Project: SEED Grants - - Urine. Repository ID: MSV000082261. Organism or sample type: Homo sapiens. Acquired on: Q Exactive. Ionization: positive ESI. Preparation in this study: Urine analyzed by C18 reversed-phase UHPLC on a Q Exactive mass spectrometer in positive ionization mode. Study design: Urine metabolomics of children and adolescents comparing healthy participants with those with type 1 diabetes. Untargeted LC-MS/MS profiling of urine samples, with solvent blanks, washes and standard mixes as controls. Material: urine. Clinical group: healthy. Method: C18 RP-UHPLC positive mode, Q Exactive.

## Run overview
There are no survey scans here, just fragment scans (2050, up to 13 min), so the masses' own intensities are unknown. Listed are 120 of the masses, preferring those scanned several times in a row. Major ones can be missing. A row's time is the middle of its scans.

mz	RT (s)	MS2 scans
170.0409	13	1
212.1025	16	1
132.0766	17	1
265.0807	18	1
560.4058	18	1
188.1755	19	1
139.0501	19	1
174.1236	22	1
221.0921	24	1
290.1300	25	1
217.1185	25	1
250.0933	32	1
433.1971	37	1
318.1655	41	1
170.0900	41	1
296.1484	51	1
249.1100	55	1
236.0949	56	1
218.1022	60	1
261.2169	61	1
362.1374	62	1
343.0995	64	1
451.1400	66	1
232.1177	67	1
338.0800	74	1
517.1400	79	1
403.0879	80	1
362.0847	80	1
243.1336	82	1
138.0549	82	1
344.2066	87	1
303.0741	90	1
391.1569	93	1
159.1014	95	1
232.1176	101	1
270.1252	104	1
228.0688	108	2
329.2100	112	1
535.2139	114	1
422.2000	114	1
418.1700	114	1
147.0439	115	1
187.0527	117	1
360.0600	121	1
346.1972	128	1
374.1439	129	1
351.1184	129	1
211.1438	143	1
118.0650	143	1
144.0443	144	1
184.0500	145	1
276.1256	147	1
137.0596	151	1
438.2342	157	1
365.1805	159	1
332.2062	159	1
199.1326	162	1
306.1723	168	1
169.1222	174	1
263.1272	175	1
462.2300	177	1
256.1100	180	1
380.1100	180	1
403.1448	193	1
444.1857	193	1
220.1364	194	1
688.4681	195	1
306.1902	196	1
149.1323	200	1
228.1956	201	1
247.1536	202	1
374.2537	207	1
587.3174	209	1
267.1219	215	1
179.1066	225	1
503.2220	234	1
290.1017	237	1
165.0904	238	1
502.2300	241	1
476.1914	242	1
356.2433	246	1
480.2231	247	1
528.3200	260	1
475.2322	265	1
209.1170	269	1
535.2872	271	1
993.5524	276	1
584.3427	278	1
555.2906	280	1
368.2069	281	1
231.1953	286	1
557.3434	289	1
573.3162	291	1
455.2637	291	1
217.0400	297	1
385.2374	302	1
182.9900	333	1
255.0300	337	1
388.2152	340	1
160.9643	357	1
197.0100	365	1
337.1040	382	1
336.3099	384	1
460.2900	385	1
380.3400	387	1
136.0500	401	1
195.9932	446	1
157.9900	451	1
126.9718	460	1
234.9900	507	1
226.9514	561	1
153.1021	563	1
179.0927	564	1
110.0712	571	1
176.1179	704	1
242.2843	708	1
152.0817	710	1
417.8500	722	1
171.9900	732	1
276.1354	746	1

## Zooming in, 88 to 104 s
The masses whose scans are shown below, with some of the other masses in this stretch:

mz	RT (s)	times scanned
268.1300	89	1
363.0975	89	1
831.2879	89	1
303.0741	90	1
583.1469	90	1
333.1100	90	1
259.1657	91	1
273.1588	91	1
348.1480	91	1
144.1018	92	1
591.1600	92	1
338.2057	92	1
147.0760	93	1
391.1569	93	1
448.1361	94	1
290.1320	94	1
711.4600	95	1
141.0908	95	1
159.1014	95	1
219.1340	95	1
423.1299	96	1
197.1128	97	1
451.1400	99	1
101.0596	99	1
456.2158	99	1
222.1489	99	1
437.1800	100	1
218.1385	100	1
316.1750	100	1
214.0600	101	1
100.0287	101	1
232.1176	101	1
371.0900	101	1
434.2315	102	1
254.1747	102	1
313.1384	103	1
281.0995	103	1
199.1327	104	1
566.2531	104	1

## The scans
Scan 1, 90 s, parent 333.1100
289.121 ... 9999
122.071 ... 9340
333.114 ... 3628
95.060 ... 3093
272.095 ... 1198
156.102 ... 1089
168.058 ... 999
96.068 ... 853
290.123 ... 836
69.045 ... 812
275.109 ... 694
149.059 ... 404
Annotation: Tentative composition C16H18ClN4O2+. Confidence 0.59.
Peak assignments:
  333.114: C16H18ClN4O2+ precursor
  289.121: C15H18ClN4+ loss of CO2
  272.095: C15H15ClN3+ loss of CH3NO2
  168.058: C9H11ClN+ loss of C7H7N3O2
  156.102: C8H14NO2+ loss of C8H4ClN3
  122.071: C6H8N3+
  95.060: C5H7N2+
  69.045: C3H5N2+
Candidates for C16H17ClN4O2 [M+H]+, with the chance of each:
  Cc1ccc(Cl)cc1N1CCN(c2cnc(C(=O)O)cn2)CC1, p=0.14
  other, p=0.86

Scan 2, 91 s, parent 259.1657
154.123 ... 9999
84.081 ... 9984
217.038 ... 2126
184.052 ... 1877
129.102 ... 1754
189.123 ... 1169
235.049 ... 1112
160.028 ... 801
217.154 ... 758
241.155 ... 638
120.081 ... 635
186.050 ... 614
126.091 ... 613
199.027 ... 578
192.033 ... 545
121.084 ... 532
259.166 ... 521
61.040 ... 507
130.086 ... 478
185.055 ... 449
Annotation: Likely formula C12H22N2O4 ([M+H]+, ion C12H23N2O4+). Confidence 0.94. Class: Carboxylic acids and derivatives.
Peak assignments:
  259.166: C12H23N2O4+ precursor
  241.155: C12H21N2O3+ loss of H2O
  217.154: C10H21N2O3+ loss of C2H2O
  189.123: C8H17N2O3+ loss of C4H6O
  154.123: C9H16NO+ loss of C3H7NO3
  130.086: C6H12NO2+ loss of C6H11NO2
  129.102: C6H13N2O+ loss of C6H10O3
  126.091: C7H12NO+ loss of C5H11NO3
  120.081: C8H10N+
  84.081: C5H10N+ loss of C7H13NO4
Candidates for C12H22N2O4 [M+H]+, with the chance of each:
  CCCC(=O)NCCCCC(NC(C)=O)C(=O)O (in silico), p=0.20
  CCCC(=O)NC(CCCCNC(C)=O)C(=O)O (in silico), p=0.04
  other, p=0.76

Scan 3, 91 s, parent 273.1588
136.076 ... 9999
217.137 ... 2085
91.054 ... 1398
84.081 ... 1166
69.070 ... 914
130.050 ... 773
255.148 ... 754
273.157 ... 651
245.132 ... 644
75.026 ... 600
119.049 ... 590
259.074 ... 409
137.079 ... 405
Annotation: Tentative composition C16H21N2O2+. Confidence 0.59.
Peak assignments:
  273.157: C16H21N2O2+ precursor
  255.148: C16H19N2O+ loss of H2O
  136.076: C8H10NO+ loss of C8H11NO
  119.049: C8H7O+ loss of C8H14N2O
  91.054: C7H7+ loss of C9H14N2O2
  84.081: C5H10N+ loss of C11H11NO2
  69.070: C5H9+

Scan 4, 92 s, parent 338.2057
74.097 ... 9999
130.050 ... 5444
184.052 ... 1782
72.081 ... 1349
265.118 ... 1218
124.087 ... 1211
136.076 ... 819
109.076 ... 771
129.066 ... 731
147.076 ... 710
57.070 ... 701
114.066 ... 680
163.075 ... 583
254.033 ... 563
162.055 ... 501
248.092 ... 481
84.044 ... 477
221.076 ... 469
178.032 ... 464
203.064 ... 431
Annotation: Fragments with one fitting formula: 147.076 C5H11N2O3+, 136.076 C8H10NO+, 130.050 C5H8NO3+, 129.066 C5H9N2O2+, 124.087 C6H10N3+, 114.066 C4H8N3O+, 109.076 C6H9N2+, 74.097 C4H12N+, 72.081 C4H10N+, 57.070 C4H9+.

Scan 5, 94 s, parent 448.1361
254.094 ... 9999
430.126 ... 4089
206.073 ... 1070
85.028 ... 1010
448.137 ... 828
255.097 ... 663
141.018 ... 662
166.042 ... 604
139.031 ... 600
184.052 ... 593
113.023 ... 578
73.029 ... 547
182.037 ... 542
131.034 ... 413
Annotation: Tentative composition C19H27ClNO9+. Confidence 0.76.
Peak assignments:
  448.137: C19H27ClNO9+ precursor
  430.126: C19H25ClNO8+ loss of H2O
  254.094: C13H17ClNO2+ loss of C6H10O7
  206.073: C12H13ClN+
  184.052: C9H11ClNO+
  182.037: C9H9ClNO+
  166.042: C9H9ClN+
  141.018: C6H5O4+
  139.031: C8H8Cl+
  131.034: C5H7O4+
  113.023: C5H5O3+
  85.028: C4H5O2+
  73.029: C3H5O2+

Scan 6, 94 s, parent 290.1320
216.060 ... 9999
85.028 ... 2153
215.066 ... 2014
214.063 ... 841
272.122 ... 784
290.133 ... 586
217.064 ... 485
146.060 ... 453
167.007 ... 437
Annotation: Formula candidates: C13H25NO2PS+, score 0.09. Fragments with one fitting formula: 85.028 C4H5O2+.

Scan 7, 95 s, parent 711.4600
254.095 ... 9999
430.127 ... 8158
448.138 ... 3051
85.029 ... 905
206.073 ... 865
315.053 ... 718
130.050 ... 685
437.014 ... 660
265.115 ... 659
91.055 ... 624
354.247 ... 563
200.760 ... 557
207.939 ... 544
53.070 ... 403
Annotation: Fragments with one fitting formula: 130.050 C5H8NO3+, 91.055 C7H7+, 85.029 C4H5O2+.

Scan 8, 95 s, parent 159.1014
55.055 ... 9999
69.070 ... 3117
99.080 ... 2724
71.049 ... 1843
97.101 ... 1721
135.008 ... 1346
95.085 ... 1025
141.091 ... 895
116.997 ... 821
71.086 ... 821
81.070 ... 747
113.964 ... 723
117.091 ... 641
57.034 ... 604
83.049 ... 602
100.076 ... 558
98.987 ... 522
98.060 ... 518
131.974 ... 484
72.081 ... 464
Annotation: The ion is C8H15O3+. Confidence 0.99.
Peak assignments:
  141.091: C8H13O2+ loss of H2O
  117.091: C6H13O2+ loss of C2H2O
  99.080: C6H11O+ loss of C2H4O2
  97.101: C7H13+ loss of CH2O3
  95.085: C7H11+ loss of CH2O2 + H2O
  83.049: C5H7O+ loss of C3H8O2
  81.070: C6H9+ loss of C2H6O3
  71.086: C5H11+ loss of C3H4O3
  71.049: C4H7O+ loss of C4H8O2
  69.070: C5H9+ loss of C3H6O3
  57.034: C3H5O+ loss of C5H10O2
  55.055: C4H7+ loss of C4H8O3

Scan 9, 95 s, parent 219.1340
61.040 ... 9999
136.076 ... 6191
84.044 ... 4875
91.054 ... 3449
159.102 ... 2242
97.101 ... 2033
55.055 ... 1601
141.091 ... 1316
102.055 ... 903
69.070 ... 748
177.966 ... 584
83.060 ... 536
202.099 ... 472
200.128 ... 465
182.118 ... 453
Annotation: Likely formula C9H18N2O4 ([M+H]+, ion C9H19N2O4+). Confidence 0.96.
Peak assignments:
  159.102: C8H15O3+ loss of CH4N2O
  141.091: C8H13O2+ loss of CH6N2O2
  136.076: C8H10NO+
  102.055: C4H8NO2+ loss of C5H11NO2
  97.101: C7H13+ loss of C2H6N2O4
  91.054: C7H7+
  84.044: C4H6NO+ loss of C5H13NO3
  83.060: C4H7N2+ loss of C5H12O4
  69.070: C5H9+ loss of C4H10N2O4
  55.055: C4H7+ loss of C5H12N2O4

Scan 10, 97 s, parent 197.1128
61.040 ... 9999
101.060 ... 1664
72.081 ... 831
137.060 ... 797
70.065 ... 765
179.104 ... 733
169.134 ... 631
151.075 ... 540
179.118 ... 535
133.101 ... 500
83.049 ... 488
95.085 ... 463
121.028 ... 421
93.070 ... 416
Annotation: Formula candidates: C6H17N2O5+, score 0.77. Top candidate: [M+H]+ of C6H16N2O5. If C6H17N2O5+: peaks explained: 101.060 C5H9O2+, 83.049 C5H7O+, 72.081 C4H10N+, 70.065 C4H8N+.

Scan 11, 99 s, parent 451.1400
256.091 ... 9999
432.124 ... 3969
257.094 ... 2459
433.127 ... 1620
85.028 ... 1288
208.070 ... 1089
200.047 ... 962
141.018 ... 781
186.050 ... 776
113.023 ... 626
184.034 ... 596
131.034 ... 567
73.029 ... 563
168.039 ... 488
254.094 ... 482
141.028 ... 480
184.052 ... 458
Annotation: Fragments with one fitting formula: 113.023 C5H5O3+, 85.028 C4H5O2+, 73.029 C3H5O2+.

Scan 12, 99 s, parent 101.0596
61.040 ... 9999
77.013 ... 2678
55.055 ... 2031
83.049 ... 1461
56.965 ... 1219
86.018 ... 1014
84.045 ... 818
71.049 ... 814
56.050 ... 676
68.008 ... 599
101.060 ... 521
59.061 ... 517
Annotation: Likely formula C5H8O2 ([M+H]+, ion C5H9O2+). Some main peaks are unassigned, so the spectrum may be mixed.

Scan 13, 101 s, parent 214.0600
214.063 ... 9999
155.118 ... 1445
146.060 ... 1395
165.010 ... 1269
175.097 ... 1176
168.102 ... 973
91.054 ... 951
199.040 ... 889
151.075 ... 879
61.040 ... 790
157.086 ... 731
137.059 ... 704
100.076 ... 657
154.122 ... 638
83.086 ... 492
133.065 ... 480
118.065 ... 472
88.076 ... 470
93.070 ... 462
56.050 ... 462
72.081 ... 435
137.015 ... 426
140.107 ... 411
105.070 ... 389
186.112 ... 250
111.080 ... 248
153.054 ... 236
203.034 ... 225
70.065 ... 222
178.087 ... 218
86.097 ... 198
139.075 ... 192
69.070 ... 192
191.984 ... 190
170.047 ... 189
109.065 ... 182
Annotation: Fragments with one fitting formula: 153.054 C8H9O3+, 118.065 C8H8N+, 109.065 C7H9O+, 93.070 C7H9+, 91.054 C7H7+, 56.050 C3H6N+.

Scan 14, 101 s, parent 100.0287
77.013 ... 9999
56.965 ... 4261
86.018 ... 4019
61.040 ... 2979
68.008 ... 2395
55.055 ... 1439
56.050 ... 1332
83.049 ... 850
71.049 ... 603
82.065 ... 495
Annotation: Not annotated.

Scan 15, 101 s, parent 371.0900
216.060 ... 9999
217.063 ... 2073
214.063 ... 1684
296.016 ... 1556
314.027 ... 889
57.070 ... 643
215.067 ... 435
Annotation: Formula candidates: C15H19N2O7S+, score 0.31. Fragments with one fitting formula: 57.070 C4H9+.

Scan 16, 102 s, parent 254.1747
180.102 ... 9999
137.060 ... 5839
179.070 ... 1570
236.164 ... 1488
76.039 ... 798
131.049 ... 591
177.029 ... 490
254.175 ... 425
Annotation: Likely formula C14H23NO3 ([M+H]+, ion C14H24NO3+). Confidence 0.93.
Peak assignments:
  254.175: C14H24NO3+ precursor
  236.164: C14H22NO2+ loss of H2O
  180.102: C10H14NO2+ loss of C4H10O
  137.060: C8H9O2+ loss of C6H15NO
  131.049: C9H7O+
  76.039: C2H6NO2+ loss of C12H18O

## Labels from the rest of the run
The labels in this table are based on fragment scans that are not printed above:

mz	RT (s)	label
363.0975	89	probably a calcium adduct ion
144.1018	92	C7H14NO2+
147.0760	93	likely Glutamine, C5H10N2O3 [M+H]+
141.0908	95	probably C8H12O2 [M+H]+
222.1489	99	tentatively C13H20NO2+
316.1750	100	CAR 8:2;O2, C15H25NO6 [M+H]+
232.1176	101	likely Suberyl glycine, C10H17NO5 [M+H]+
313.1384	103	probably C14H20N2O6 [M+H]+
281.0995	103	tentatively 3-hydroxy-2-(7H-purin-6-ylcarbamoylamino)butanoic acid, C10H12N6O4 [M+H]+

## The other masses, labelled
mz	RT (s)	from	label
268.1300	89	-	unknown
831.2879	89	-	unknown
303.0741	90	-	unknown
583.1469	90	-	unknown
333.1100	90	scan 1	tentatively C16H18ClN4O2+
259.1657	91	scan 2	probably C12H22N2O4 [M+H]+
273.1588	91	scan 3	tentatively C16H21N2O2+
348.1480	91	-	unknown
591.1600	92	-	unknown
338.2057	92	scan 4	unknown
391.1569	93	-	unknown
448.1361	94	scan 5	tentatively C19H27ClNO9+
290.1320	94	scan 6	unknown
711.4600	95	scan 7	unknown
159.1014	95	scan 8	C8H15O3+
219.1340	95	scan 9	probably C9H18N2O4 [M+H]+
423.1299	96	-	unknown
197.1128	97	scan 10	unknown
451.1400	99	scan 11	unknown
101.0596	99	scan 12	probably C5H8O2 [M+H]+ (the spectrum may be mixed)
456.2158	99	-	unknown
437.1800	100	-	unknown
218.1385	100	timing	probably [2M+NH4]+ of the molecule that gives 101.0596 (C5H8O2)
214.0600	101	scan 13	unknown
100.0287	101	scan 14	unknown
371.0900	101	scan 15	unknown
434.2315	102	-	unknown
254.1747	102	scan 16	probably C14H23NO3 [M+H]+
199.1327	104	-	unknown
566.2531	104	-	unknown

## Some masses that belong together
- At 99 s, 2 masses probably come from one molecule, C5H8O2: 101.0596 [M+H]+ and 218.1385 [2M+NH4]+.